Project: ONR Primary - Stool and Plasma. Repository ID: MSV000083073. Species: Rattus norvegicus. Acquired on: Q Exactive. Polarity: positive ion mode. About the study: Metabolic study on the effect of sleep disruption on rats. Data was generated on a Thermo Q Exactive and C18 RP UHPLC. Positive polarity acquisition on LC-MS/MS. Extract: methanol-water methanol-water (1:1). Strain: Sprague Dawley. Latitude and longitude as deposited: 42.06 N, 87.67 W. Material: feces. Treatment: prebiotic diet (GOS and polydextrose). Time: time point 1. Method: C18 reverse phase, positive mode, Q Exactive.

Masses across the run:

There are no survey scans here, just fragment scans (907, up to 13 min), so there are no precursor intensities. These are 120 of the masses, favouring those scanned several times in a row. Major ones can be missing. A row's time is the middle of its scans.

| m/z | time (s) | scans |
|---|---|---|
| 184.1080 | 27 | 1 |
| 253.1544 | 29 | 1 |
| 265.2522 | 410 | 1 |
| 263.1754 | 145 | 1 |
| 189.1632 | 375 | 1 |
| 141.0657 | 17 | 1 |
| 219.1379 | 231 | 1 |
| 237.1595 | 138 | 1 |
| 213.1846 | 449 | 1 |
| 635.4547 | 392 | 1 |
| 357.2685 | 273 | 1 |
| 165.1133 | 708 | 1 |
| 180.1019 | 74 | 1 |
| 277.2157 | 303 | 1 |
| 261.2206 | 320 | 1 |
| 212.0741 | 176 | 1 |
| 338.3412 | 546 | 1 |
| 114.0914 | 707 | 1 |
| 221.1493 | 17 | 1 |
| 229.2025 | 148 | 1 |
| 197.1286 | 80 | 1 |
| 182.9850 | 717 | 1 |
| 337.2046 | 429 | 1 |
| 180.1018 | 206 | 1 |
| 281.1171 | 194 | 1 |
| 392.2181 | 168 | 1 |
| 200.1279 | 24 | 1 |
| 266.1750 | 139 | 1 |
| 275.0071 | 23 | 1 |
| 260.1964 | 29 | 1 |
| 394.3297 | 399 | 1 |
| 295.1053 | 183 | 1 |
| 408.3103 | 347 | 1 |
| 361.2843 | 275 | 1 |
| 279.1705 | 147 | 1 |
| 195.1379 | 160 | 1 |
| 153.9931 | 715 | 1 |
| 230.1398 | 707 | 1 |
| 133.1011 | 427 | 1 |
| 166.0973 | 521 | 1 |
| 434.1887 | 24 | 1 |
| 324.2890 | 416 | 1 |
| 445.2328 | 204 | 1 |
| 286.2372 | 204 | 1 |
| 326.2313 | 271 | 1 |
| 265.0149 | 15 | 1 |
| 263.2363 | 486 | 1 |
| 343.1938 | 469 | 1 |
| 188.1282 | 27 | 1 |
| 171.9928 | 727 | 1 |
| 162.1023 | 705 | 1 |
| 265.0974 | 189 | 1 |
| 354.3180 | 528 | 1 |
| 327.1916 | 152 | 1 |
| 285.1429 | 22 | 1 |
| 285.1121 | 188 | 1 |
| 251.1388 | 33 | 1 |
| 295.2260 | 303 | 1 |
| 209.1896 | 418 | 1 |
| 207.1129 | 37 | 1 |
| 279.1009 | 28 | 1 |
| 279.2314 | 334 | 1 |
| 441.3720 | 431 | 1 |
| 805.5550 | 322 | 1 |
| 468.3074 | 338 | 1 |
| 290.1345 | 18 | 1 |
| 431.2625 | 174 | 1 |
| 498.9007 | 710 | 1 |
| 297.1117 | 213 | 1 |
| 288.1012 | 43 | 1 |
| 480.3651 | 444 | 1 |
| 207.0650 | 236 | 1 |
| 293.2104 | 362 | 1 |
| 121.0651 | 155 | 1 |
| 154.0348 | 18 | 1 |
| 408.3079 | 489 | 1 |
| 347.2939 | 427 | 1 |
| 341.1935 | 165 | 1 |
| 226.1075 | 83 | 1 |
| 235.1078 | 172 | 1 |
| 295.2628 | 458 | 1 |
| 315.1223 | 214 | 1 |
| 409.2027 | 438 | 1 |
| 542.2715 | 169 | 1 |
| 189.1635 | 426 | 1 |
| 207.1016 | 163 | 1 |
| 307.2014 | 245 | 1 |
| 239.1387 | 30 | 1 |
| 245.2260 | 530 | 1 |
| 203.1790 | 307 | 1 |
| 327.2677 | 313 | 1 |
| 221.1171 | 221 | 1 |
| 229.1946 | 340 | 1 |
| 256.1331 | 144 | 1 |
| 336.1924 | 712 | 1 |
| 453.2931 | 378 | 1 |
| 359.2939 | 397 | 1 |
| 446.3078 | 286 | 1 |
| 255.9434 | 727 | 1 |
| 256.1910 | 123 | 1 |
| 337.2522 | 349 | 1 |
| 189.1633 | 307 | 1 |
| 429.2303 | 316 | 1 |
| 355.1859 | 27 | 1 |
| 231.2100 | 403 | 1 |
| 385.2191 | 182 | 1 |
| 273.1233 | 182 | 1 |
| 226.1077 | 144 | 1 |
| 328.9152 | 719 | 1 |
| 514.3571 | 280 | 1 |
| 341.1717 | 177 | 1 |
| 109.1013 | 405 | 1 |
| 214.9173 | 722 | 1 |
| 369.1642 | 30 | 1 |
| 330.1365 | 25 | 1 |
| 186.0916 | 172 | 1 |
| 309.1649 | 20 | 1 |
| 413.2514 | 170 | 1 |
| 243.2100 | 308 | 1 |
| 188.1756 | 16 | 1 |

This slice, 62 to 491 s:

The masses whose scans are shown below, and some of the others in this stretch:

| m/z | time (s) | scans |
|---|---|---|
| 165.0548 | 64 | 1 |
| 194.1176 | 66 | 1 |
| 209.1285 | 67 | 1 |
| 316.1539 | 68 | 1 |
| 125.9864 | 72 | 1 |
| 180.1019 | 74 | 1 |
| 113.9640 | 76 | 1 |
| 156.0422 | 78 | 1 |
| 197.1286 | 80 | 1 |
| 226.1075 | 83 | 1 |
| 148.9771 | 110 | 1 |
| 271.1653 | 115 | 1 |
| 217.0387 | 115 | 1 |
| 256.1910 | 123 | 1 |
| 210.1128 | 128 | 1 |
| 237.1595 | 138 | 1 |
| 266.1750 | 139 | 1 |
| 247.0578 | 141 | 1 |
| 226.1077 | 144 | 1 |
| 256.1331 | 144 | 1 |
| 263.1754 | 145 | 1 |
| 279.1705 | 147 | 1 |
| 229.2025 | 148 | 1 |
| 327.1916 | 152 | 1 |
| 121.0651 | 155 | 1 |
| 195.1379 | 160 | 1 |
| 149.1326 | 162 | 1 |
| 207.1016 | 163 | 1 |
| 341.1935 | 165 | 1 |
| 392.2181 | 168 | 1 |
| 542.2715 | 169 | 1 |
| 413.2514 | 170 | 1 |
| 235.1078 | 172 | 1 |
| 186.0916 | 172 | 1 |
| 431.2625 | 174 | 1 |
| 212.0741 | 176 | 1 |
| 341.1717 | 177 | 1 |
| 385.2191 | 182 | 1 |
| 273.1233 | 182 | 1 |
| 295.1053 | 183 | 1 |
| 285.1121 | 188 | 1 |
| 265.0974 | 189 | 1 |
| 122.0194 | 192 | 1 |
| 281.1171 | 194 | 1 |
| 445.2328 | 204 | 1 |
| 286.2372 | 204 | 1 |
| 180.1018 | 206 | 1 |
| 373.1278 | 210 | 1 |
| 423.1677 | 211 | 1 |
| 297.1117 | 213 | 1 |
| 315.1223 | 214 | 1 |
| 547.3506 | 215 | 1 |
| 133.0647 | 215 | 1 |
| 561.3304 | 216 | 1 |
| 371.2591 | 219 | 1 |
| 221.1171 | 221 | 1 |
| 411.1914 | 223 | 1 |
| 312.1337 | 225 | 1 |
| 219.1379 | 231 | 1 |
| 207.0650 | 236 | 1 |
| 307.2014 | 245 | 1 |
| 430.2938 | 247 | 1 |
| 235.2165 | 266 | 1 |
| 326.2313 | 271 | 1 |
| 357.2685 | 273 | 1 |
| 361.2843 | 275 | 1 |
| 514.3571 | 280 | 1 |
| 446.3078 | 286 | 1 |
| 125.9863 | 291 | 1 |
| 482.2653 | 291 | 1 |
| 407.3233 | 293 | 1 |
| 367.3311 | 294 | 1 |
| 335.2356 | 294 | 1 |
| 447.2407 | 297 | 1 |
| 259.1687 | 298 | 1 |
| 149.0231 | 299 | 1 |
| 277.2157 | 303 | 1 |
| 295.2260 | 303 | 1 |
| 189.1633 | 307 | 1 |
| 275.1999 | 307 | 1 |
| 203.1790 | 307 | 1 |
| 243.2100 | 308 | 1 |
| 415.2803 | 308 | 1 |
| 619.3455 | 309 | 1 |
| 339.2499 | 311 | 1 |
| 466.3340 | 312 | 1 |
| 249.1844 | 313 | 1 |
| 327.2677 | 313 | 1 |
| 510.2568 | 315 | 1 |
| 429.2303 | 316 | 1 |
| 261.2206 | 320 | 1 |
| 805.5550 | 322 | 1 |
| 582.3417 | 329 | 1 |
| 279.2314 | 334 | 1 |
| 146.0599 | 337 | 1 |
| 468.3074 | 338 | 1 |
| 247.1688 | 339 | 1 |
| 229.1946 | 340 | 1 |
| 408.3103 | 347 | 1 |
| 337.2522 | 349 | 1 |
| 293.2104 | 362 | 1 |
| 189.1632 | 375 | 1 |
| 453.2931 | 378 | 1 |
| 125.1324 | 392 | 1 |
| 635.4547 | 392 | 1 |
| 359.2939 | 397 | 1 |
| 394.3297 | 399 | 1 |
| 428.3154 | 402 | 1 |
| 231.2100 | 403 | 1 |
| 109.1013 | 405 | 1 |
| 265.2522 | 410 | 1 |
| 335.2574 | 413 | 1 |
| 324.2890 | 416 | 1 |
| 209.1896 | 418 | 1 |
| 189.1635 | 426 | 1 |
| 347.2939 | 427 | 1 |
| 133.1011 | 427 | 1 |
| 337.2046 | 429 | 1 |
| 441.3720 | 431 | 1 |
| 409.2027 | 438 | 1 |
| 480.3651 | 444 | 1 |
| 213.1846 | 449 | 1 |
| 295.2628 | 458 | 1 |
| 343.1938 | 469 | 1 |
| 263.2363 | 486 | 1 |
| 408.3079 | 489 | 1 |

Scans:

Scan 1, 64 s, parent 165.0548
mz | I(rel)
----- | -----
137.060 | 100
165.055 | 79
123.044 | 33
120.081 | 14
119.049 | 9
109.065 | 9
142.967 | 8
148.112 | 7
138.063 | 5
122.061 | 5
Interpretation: Precursor loses CO to 137.060, C2H2O to 123.044. Ranked ion formulas (unconfirmed): C9H9O3+ 0.93. If C9H9O3+: assigned product ions: 137.060 C8H9O2+, 123.044 C7H7O2+, 119.049 C8H7O+, 109.065 C7H9O+.

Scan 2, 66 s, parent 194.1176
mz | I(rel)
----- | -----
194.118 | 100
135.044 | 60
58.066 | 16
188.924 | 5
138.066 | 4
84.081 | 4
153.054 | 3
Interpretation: Likely formula C11H16NO2 ([M]+, ion C11H16NO2+). (p = 0.75).
Peak assignments:
  58.066 C3H8N+
  84.081 C5H10N+
  135.044 C8H7O2+ (C3H9N lost)
  194.118 C11H16NO2+ (precursor)
Candidates for C11H16NO2 [M]+, with the chance of each:
  (4-carboxyphenyl)methyl-trimethylazanium, C[N+](C)(C)Cc1ccc(C(=O)O)cc1 0.48
  (3-carboxyphenyl)methyl-trimethylazanium, C[N+](C)(C)Cc1cccc(C(=O)O)c1 0.03
  other 0.49

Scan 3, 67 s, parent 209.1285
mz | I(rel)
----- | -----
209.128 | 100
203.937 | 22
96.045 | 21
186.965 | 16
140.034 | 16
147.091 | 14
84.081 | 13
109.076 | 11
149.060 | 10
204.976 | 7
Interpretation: Best ion formula, uncertain: C11H17N2O2+. A better scan would help confirm this.

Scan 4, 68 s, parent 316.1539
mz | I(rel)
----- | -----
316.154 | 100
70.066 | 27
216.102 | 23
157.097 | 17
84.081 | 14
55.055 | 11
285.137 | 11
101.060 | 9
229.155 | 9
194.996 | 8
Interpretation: Ion formula C18H22NO4+; adduct and structure open. A better scan would help confirm this. (p = 0.96).
Peak assignments:
  55.055 C4H7+
  70.066 C4H8N+
  84.081 C5H10N+
  101.060 C5H9O2+
  216.102 C13H14NO2+
  285.137 C17H19NO3+•
  316.154 C18H22NO4+ (precursor)

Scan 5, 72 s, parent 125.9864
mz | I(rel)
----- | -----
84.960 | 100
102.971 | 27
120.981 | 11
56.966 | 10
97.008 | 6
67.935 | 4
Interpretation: Probably not a sample metabolite as such: calcium adduct ion, CaC3H4NO2+. (p = 0.65)

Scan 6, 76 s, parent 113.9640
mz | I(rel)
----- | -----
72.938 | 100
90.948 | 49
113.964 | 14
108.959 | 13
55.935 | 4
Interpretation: Probably not a sample metabolite as such: iron adduct ion, FeC2H4NO+. (p = 0.97)

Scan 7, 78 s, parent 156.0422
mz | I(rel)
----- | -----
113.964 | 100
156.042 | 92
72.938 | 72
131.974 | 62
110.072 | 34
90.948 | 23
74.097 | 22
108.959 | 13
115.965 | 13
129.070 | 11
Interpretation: Unassigned.

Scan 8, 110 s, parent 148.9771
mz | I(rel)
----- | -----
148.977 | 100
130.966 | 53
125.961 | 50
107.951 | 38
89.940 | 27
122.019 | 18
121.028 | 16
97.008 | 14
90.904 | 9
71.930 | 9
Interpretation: Likely inorganic or metal-containing ion. (p = 0.80)

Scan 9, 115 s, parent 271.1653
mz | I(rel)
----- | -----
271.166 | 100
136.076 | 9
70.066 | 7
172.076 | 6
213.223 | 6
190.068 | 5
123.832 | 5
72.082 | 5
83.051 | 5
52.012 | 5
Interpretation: Best ion formula, uncertain: C13H23N2O4+. A better scan would help confirm this. (p = 0.78).
Peak assignments:
  70.066 C4H8N+
  72.082 C4H10N+
  136.076 C8H10NO+
  172.076 C11H10NO+
  271.166 C13H23N2O4+ (precursor)

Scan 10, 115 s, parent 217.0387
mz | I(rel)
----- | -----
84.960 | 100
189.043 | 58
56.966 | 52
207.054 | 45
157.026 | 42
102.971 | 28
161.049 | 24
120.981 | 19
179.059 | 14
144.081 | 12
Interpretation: Probably not a sample metabolite as such: calcium adduct ion, CaC7H13O5+. (p = 0.66)

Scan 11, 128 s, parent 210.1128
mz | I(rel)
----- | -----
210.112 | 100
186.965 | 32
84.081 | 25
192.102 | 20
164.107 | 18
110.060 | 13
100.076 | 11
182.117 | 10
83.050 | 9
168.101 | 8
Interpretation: Best ion formula, uncertain: C11H16NO3+. (p = 0.56).
Peak assignments:
  83.050 C5H7O+
  84.081 C5H10N+
  100.076 C5H10NO+
  110.060 C6H8NO+
  164.107 C10H14NO+ (CH2O2 lost)
  168.101 C9H14NO2+ (C2H2O lost)
  182.117 C10H16NO2+ (CO lost)
  192.102 C11H14NO2+ (H2O lost)
  210.112 C11H16NO3+ (precursor)

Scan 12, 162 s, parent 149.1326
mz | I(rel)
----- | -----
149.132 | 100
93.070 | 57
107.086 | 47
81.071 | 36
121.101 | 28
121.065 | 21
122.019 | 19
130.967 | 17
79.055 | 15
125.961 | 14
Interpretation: Likely formula C11H18O ([M+H-H2O]+, ion C11H17+). A better scan would help confirm this. (p = 0.77).
Peak assignments:
  79.055 C6H7+ (C5H10 lost)
  81.071 C6H9+ (C5H8 lost)
  93.070 C7H9+ (C4H8 lost)
  107.086 C8H11+ (C3H6 lost)
  121.101 C9H13+ (C2H4 lost)
  149.132 C11H17+ (precursor)

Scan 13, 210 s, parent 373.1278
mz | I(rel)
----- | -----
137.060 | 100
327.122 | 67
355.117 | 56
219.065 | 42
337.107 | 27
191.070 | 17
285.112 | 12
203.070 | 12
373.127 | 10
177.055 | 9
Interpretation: Likely formula C20H20O7 ([M+H]+, ion C20H21O7+). (p = 0.85).
Peak assignments:
  137.060 C8H9O2+
  177.055 C10H9O3+
  191.070 C11H11O3+
  203.070 C12H11O3+
  219.065 C12H11O4+
  285.112 C17H17O4+ (C3H4O3 lost)
  327.122 C19H19O5+ (CH2O2 lost)
  337.107 C20H17O5+ (2 H2O lost)
  355.117 C20H19O6+ (H2O lost)
  373.127 C20H21O7+ (precursor)

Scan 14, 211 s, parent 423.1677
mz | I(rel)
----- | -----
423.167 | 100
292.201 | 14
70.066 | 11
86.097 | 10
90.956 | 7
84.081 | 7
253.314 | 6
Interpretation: Best ion formula, uncertain: C22H28KN2O4+. This ion alone may not settle the call. (p = 0.71).
Peak assignments:
  70.066 C4H8N+
  84.081 C5H10N+
  86.097 C5H12N+
  423.167 C22H28KN2O4+ (precursor)

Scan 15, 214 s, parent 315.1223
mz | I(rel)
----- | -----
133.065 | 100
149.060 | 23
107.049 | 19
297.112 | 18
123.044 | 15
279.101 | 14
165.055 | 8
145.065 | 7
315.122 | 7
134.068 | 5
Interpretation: Likely formula C18H18O5 ([M+H]+, ion C18H19O5+). (p = 0.99). Class: Furanoid lignans.
Peak assignments:
  107.049 C7H7O+
  123.044 C7H7O2+
  133.065 C9H9O+
  145.065 C10H9O+
  149.060 C9H9O2+
  165.055 C9H9O3+
  279.101 C18H15O3+ (2 H2O lost)
  297.112 C18H17O4+ (H2O lost)
  315.122 C18H19O5+ (precursor)
Candidates for C18H18O5 [M+H]+, with the chance of each:
  5-Hydroxyenterolactone, O=C1OCC(Cc2cccc(O)c2)C1Cc1cc(O)cc(O)c1 0.26
  4'-Hydroxyenterolactone, O=C1OCC(Cc2ccc(O)c(O)c2)C1Cc1cccc(O)c1 0.10
  4-Hydroxyenterolactone, O=C1OCC(Cc2cccc(O)c2)C1Cc1ccc(O)c(O)c1 0.08
  6'-Hydroxyenterolactone, O=C1OCC(Cc2cc(O)ccc2O)C1Cc1cccc(O)c1 0.04
  6-Hydroxyenterolactone, O=C1OCC(Cc2cccc(O)c2)C1Cc1cc(O)ccc1O 0.04
  other 0.48

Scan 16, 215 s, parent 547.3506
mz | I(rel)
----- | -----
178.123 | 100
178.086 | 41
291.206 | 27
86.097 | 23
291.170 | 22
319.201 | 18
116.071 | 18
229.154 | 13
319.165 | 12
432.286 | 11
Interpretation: Low-mass fragments fit 116.071 C5H10NO2+, 86.097 C5H12N+.

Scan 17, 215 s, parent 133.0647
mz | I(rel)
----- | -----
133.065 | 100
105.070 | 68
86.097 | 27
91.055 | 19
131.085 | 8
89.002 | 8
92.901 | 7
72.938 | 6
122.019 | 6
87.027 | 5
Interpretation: Precursor loses CO to 105.070, C2H2O to 91.055. Low-mass fragments fit 105.070 C8H9+, 91.055 C7H7+, 86.097 C5H12N+.

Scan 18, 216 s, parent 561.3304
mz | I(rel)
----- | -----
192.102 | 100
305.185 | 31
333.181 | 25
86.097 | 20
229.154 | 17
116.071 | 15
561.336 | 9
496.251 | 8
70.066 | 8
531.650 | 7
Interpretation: Best ion formula, uncertain: C29H45N4O7+. (p = 0.62).
Peak assignments:
  70.066 C4H8N+
  86.097 C5H12N+
  116.071 C5H10NO2+
  192.102 C11H14NO2+
  229.154 C11H21N2O3+
  305.185 C17H25N2O3+
  333.181 C18H25N2O4+

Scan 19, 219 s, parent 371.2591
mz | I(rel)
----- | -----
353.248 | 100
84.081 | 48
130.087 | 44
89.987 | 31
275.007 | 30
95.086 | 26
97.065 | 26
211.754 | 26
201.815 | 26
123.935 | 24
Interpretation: Low-mass fragments fit 130.087 C6H12NO2+, 97.065 C6H9O+, 95.086 C7H11+, 84.081 C5H10N+.

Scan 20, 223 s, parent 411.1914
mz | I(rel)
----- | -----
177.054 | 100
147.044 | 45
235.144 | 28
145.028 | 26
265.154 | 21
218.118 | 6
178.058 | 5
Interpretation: [M+H]+ of C23H26N2O5, probably COc1cc(C=CC(=O)NCCCCNC(=O)C=Cc2ccc(O)cc2)ccc1O. (p = 0.72). Class: Cinnamic acids and derivatives.
Peak assignments:
  145.028 C9H5O2+
  147.044 C9H7O2+ coumaroyl acylium
  177.054 C10H9O3+ feruloyl acylium
  218.118 C13H16NO2+ (piece *CCCCNC(=O)C=Cc1ccc(O)cc1)
  235.144 C13H19N2O2+ (piece *NCCCCNC(=O)C=Cc1ccc(O)cc1)
  265.154 C14H21N2O3+
Candidates for C23H26N2O5 [M+H]+, with the chance of each:
  COc1cc(C=CC(=O)NCCCCNC(=O)C=Cc2ccc(O)cc2)ccc1O 0.72
  Coumaroyl feruloylputrescine, COc1cc(C=CC(=O)N(CCCCN)C(=O)C=Cc2ccc(O)cc2)ccc1O 0.04
  other 0.24

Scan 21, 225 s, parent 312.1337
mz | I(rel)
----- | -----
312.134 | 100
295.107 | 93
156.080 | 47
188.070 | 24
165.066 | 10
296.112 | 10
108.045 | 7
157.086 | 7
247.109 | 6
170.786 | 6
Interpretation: Likely formula C17H17N3O3 ([M+H]+, ion C17H18N3O3+). (p = 0.82).
Peak assignments:
  108.045 C6H6NO+
  156.080 C11H10N+
  165.066 C8H9N2O2+
  188.070 C11H10NO2+
  247.109 C13H15N2O3+ (C4H3N lost)
  295.107 C17H15N2O3+ (NH3 lost)
  312.134 C17H18N3O3+ (precursor)

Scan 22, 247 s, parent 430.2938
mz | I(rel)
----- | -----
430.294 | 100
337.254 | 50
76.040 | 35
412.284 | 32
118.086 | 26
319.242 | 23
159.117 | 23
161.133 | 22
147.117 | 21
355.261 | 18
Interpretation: [M+H-2H2O]+ of C26H43NO6, probably glycohyocholic acid, CC(CCC(=O)NCC(=O)O)C1CCC2C3C(O)C(O)C4CC(O)CCC4(C)C3CCC12C. (p = 0.83). Class: Steroids and steroid derivatives.
Peak assignments:
  76.040 C2H6NO2+
  118.086 C5H12NO2+
  147.117 C11H15+
  159.117 C12H15+
  161.133 C12H17+
  319.242 C24H31+
  337.254 C24H33O+ (C2H7NO3 lost)
  412.284 C26H38NO3+ (H2O lost)
  430.294 C26H40NO4+ (precursor)
Candidates for C26H43NO6 [M+H-2H2O]+, with the chance of each:
  glycohyocholic acid, CC(CCC(=O)NCC(=O)O)C1CCC2C3C(O)C(O)C4CC(O)CCC4(C)C3CCC12C 0.83
  other 0.17

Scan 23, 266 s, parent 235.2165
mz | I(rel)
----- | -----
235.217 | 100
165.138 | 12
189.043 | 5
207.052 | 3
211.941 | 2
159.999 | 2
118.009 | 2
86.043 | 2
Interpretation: Likely formula C15H26N2 ([M+H]+, ion C15H27N2+).

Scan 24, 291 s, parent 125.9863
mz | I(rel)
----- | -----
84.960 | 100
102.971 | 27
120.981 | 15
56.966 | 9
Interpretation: Probably not a sample metabolite as such: calcium adduct ion, CaC3H4NO2+. (p = 0.65)

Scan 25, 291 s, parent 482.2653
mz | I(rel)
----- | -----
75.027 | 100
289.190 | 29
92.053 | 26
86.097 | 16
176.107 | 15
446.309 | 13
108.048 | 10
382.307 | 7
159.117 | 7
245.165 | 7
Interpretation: Low-mass fragments fit 159.117 C12H15+, 86.097 C5H12N+.

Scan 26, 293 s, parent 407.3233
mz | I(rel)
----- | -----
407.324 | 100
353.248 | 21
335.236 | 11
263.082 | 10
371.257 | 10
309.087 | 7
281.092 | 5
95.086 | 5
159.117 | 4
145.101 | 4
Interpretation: Ion formula C22H44N2NaO3+; adduct and structure open. This ion alone may not settle the call.

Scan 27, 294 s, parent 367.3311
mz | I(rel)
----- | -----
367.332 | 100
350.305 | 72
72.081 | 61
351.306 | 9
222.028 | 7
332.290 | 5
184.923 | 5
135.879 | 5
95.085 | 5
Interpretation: Tentatively the lipid FA 18:2;O amide of putrescine (C22H42N2O2, [M+H]+). (p = 0.69).
Peak assignments:
  72.081 C4H10N+
  95.085 C7H11+
  350.305 C22H40NO2+ (NH3 lost)
  367.332 C22H43N2O2+ (precursor)

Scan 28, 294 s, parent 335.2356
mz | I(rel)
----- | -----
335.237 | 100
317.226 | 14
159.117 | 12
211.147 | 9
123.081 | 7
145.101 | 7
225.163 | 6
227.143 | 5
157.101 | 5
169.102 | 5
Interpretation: Best ion formula, uncertain: C24H31O+. A better scan would help confirm this. (p = 0.83).
Peak assignments:
  123.081 C8H11O+
  145.101 C11H13+
  157.101 C12H13+
  159.117 C12H15+
  169.102 C13H13+
  225.163 C17H21+
  227.143 C16H19O+
  317.226 C24H29+ (H2O lost)
  335.237 C24H31O+ (precursor)

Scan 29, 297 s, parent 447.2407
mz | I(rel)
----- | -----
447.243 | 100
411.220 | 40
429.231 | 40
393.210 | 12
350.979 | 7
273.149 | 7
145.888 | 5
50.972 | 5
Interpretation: Precursor loses H2O to 429.231, 2 H2O to 411.220, 3 H2O to 393.210. Ranked ion formulas (unconfirmed): C25H36ClN2O3+ 0.35.

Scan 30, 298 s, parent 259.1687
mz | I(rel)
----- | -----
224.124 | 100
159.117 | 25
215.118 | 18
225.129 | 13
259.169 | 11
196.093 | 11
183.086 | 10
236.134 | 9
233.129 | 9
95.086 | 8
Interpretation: Best ion formula, uncertain: C17H23O2+. A better scan would help confirm this. Some main peaks are unassigned, so the spectrum may be mixed.

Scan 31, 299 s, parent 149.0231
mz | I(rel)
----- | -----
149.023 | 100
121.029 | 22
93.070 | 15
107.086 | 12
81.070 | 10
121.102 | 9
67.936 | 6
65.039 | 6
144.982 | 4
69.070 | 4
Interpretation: Best ion formula, uncertain: C8H5O3+.

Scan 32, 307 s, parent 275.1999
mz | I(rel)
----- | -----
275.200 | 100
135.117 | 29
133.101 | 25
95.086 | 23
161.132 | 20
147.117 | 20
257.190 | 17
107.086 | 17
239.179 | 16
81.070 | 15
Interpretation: Precursor loses H2O to 257.190, 2 H2O to 239.179. Low-mass fragments fit 161.132 C12H17+, 147.117 C11H15+, 135.117 C10H15+, 133.101 C10H13+, 107.086 C8H11+, 95.086 C7H11+, 81.070 C6H9+.

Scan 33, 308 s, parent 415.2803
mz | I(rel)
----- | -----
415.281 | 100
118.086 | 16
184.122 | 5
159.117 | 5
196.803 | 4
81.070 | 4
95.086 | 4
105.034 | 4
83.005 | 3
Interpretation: Best ion formula, uncertain: C24H40NaO4+. A better scan would help confirm this.

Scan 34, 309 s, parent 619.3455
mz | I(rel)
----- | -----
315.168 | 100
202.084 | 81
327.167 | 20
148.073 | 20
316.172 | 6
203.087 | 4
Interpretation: [M+Na]+ of C33H48N4O6, probably Stercobilinogen, CCC1C(=O)NC(Cc2[nH]c(Cc3[nH]c(CC4NC(=O)C(C)C4CC)c(C)c3CCC(=O)O)c(CCC(=O)O)c2C)C1C. (p = 0.77).
Peak assignments:
  148.073 C7H11NNaO+
  202.084 C10H13NNaO2+
Candidates for C33H48N4O6 [M+Na]+, with the chance of each:
  Stercobilinogen, CCC1C(=O)NC(Cc2[nH]c(Cc3[nH]c(CC4NC(=O)C(C)C4CC)c(C)c3CCC(=O)O)c(CCC(=O)O)c2C)C1C 0.77
  other 0.23

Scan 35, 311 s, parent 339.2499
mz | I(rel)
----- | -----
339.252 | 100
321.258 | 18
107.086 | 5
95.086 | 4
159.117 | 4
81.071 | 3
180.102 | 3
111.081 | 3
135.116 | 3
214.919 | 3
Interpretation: Best ion formula, uncertain: C18H36NaO4+. The call may need more than this one scan.

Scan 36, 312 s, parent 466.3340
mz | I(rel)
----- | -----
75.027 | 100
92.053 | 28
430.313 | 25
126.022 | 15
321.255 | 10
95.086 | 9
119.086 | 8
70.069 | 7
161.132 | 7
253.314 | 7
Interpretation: [M+H]+ of C27H47NO3S; a weak lead is CSCCNC(=O)CCC(C)C1CCC2C3C(O)CC4CC(O)CCC4(C)C3CCC12C or something close to it. (p = 0.51). Class: Steroids and steroid derivatives.
Peak assignments:
  75.027 C3H7S+
  92.053 C3H10NS+
  95.086 C7H11+
  119.086 C9H11+
  126.022 C2H8NO3S+
  161.132 C12H17+
  430.313 C27H44NOS+ (2 H2O lost)
Candidates for C27H47NO3S [M+H]+, with the chance of each:
  CSCCNC(=O)CCC(C)C1CCC2C3C(O)CC4CC(O)CCC4(C)C3CCC12C 0.19
  CSCCNC(=O)CCC(C)C1CCC2C3CCC4CC(O)CCC4(C)C3CC(O)C12C 0.08
  CSCCNC(=O)CCC(C)C1CCC2C3CC(O)C4CC(O)CCC4(C)C3CCC12C (in silico) 0.05
  other 0.68

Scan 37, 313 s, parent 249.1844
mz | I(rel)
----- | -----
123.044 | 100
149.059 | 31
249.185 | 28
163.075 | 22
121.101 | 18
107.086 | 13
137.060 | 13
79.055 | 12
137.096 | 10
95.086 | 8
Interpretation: [M+H]+ of C16H24O2; a weak lead is 4-dec-9-enylbenzene-1,2-diol, C=CCCCCCCCCc1ccc(O)c(O)c1 or something close to it. (p = 0.58). Class: Phenols.
Peak assignments:
  79.055 C6H7+
  95.086 C7H11+
  107.086 C8H11+
  121.101 C9H13+
  123.044 C7H7O2+
  137.060 C8H9O2+
  137.096 C9H13O+
  149.059 C9H9O2+
  163.075 C10H11O2+ (C6H14 lost)
  249.185 C16H25O2+ (precursor)

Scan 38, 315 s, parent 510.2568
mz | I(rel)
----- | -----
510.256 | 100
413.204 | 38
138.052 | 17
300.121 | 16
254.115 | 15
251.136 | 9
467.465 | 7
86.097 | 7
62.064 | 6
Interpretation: Likely formula C26H37N3O6 ([M+Na]+, ion C26H37N3NaO6+). (p = 0.75).
Peak assignments:
  86.097 C5H12N+
  138.052 C5H9NNaO2+
  251.136 C11H20N2NaO3+
  300.121 C15H19NNaO4+
  413.204 C21H30N2NaO5+ (C5H7NO lost)
  510.256 C26H37N3NaO6+ (precursor)

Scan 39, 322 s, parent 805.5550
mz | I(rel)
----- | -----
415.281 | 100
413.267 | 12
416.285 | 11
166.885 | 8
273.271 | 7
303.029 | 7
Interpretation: Best ion formula, uncertain: C48H78NaO8+. (p = 0.64). Class: Steroids and steroid derivatives.
Peak assignments:
  413.267 C24H38NaO4+
  415.281 C24H40NaO4+
Candidates for C48H78O8 [M+Na]+, with the chance of each:
  CC(CCC(=O)OC1CCC2(C)C(C1)CC(O)C1C2CC(O)C2(C)C(C(C)CCC(=O)O)CCC12)C1CCC2C3CCC4CC(O)CCC4(C)C3CC(O)C12C 0.13
  CC(CCC(=O)OC1CCC2(C)C(C1)CC(O)C1C2CC(O)C2(C)C(C(C)CCC(=O)O)CCC12)C1CCC2C3C(O)CC4CC(O)CCC4(C)C3CCC12C 0.11
  other 0.76

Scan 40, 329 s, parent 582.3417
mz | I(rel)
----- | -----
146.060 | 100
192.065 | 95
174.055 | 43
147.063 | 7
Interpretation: Best ion formula, uncertain: C34H48NO7+. (p = 0.51).
Peak assignments:
  146.060 C9H8NO+
  174.055 C10H8NO2+
  192.065 C10H10NO3+

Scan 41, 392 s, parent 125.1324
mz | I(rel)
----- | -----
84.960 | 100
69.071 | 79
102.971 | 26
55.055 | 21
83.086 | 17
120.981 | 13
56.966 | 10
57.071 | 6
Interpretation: Ion formula C9H17+; adduct and structure open.

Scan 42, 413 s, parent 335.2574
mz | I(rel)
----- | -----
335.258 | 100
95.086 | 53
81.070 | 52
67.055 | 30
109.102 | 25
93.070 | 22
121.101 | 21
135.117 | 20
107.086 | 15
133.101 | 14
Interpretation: Tentatively the lipid MG 18:3 (C21H36O4, [M+H-H2O]+). (p = 0.58).
Peak assignments:
  67.055 C5H7+
  81.070 C6H9+
  93.070 C7H9+
  95.086 C7H11+
  107.086 C8H11+
  109.102 C8H13+
  121.101 C9H13+
  133.101 C10H13+
  135.117 C10H15+
  335.258 C21H35O3+ (precursor)

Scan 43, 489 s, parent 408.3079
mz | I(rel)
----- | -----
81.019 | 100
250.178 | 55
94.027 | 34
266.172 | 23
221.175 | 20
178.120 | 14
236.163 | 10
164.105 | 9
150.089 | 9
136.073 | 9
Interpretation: Ranked ion formulas (unconfirmed): C22H43NNaO4+ 0.08.

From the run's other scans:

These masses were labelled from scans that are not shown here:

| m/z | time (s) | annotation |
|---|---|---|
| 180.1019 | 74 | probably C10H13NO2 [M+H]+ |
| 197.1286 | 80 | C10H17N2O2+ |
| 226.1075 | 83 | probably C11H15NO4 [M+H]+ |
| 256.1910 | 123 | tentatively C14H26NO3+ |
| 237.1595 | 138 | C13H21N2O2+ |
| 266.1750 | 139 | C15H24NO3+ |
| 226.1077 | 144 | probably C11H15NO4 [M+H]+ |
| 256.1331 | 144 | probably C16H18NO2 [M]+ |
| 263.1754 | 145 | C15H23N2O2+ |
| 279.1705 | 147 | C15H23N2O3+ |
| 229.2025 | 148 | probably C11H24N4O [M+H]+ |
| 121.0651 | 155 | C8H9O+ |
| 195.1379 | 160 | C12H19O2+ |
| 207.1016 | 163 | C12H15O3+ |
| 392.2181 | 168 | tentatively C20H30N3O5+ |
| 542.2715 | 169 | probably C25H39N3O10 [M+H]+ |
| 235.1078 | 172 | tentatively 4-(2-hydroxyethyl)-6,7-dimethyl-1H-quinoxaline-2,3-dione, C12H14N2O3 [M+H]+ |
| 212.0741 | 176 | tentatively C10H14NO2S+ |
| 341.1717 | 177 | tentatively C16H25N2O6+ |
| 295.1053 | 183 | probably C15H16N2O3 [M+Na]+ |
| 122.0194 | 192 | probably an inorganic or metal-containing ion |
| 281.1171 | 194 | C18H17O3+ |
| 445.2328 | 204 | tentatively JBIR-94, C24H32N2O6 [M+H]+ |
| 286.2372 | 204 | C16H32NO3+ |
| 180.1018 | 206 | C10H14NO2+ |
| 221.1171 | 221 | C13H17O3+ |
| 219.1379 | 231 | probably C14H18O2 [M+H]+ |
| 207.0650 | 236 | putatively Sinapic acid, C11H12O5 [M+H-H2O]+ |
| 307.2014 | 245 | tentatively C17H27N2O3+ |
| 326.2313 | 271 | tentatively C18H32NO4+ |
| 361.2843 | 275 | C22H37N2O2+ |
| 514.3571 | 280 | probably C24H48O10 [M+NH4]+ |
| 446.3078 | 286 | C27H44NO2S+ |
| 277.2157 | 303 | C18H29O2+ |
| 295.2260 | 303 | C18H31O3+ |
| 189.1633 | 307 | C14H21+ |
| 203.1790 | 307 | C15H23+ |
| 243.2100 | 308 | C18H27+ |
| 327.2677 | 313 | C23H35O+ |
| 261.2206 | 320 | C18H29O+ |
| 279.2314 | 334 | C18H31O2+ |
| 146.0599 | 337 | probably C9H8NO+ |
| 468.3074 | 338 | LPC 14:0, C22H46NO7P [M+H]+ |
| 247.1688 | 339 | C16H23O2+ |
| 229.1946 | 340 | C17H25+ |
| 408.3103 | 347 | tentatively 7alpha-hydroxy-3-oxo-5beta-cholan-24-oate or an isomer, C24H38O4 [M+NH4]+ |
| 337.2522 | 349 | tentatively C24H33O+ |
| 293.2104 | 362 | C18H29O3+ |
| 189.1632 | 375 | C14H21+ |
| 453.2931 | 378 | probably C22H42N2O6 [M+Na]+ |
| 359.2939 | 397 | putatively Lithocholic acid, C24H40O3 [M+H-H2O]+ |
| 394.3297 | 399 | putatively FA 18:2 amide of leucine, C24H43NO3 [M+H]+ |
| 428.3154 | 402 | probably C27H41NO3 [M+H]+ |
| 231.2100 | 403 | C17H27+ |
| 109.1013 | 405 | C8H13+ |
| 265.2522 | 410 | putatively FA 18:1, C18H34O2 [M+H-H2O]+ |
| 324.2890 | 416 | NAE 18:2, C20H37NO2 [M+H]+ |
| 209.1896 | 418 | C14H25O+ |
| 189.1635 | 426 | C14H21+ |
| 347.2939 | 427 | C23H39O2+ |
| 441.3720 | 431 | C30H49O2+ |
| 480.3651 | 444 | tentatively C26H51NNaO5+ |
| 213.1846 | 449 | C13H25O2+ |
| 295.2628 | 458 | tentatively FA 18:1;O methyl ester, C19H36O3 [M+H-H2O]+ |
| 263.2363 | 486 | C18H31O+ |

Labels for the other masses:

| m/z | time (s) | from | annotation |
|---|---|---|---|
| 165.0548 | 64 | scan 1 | unknown |
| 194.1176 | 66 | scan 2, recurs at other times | probably C11H16NO2 [M]+ (perhaps background, or a peak's tail) |
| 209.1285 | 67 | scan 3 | tentatively C11H17N2O2+ |
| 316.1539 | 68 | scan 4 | probably C18H22NO4+ |
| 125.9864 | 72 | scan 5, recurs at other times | probably a calcium adduct ion (perhaps background, or a peak's tail) |
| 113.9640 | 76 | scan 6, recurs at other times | probably an iron adduct ion (perhaps background, or a peak's tail) |
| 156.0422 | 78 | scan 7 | unknown |
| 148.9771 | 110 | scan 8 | probably an inorganic or metal-containing ion |
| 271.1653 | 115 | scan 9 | tentatively C13H23N2O4+ |
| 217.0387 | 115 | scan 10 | probably a calcium adduct ion |
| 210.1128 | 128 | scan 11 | tentatively C11H16NO3+ |
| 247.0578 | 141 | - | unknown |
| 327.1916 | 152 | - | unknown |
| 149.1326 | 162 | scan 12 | probably C11H18O [M+H-H2O]+ |
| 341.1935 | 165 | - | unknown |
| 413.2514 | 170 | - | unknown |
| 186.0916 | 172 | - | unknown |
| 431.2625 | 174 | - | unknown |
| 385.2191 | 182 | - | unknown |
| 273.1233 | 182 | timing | probably [M+H]+ of the molecule that gives 295.1053 (C15H16N2O3) |
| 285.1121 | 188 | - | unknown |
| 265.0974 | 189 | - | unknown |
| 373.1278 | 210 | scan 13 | probably C20H20O7 [M+H]+ |
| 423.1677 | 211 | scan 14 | tentatively C22H28KN2O4+ |
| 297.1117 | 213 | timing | probably [M+H-H2O]+ of the molecule that gives 315.1223 (C18H18O5) |
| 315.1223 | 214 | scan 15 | probably C18H18O5 [M+H]+ |
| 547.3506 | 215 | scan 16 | unknown |
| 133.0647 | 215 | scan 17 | unknown |
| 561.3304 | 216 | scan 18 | tentatively C29H45N4O7+ |
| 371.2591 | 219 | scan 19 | unknown |
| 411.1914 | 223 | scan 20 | likely COc1cc(C=CC(=O)NCCCCNC(=O)C=Cc2ccc(O)cc2)ccc1O, C23H26N2O5 [M+H]+ |
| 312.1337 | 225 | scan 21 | probably C17H17N3O3 [M+H]+ |
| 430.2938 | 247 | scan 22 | likely glycohyocholic acid, C26H43NO6 [M+H-2H2O]+ |
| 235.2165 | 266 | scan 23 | probably C15H26N2 [M+H]+ |
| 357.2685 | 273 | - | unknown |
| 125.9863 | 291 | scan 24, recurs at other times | probably a calcium adduct ion (perhaps background, or a peak's tail) |
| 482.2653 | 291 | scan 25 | unknown |
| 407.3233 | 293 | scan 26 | probably C22H44N2NaO3+ |
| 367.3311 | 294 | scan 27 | tentatively FA 18:2;O amide of putrescine, C22H42N2O2 [M+H]+ |
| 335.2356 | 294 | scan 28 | tentatively C24H31O+ |
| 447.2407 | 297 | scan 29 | unknown |
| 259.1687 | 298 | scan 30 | tentatively C17H23O2+ (the spectrum may be mixed) |
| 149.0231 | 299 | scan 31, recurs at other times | tentatively C8H5O3+ (perhaps background, or a peak's tail) |
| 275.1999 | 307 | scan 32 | unknown |
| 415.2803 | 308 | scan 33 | tentatively C24H40NaO4+ |
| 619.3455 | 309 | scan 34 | likely Stercobilinogen, C33H48N4O6 [M+Na]+ |
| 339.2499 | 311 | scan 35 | tentatively C18H36NaO4+ |
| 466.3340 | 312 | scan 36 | tentatively CSCCNC(=O)CCC(C)C1CCC2C3C(O)CC4CC(O)CCC4(C)C3CCC12C or an isomer, C27H47NO3S [M+H]+ |
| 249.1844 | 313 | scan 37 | tentatively 4-dec-9-enylbenzene-1,2-diol or an isomer, C16H24O2 [M+H]+ |
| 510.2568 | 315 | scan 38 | probably C26H37N3O6 [M+Na]+ |
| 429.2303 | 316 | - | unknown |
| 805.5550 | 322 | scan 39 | tentatively C48H78NaO8+ |
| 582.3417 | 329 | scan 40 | tentatively C34H48NO7+ |
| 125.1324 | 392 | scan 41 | probably C9H17+ |
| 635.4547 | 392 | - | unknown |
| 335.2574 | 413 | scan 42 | tentatively MG 18:3, C21H36O4 [M+H-H2O]+ |
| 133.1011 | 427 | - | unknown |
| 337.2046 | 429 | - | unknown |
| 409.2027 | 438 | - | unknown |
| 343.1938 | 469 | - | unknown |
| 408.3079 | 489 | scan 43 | unknown |

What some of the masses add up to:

- At 183 s, 2 masses probably come from one molecule, C15H16N2O3: 295.1053 [M+Na]+ and 273.1233 [M+H]+.
- At 214 s, 2 masses probably come from one molecule, C18H18O5: 315.1223 [M+H]+ and 297.1117 [M+H-H2O]+.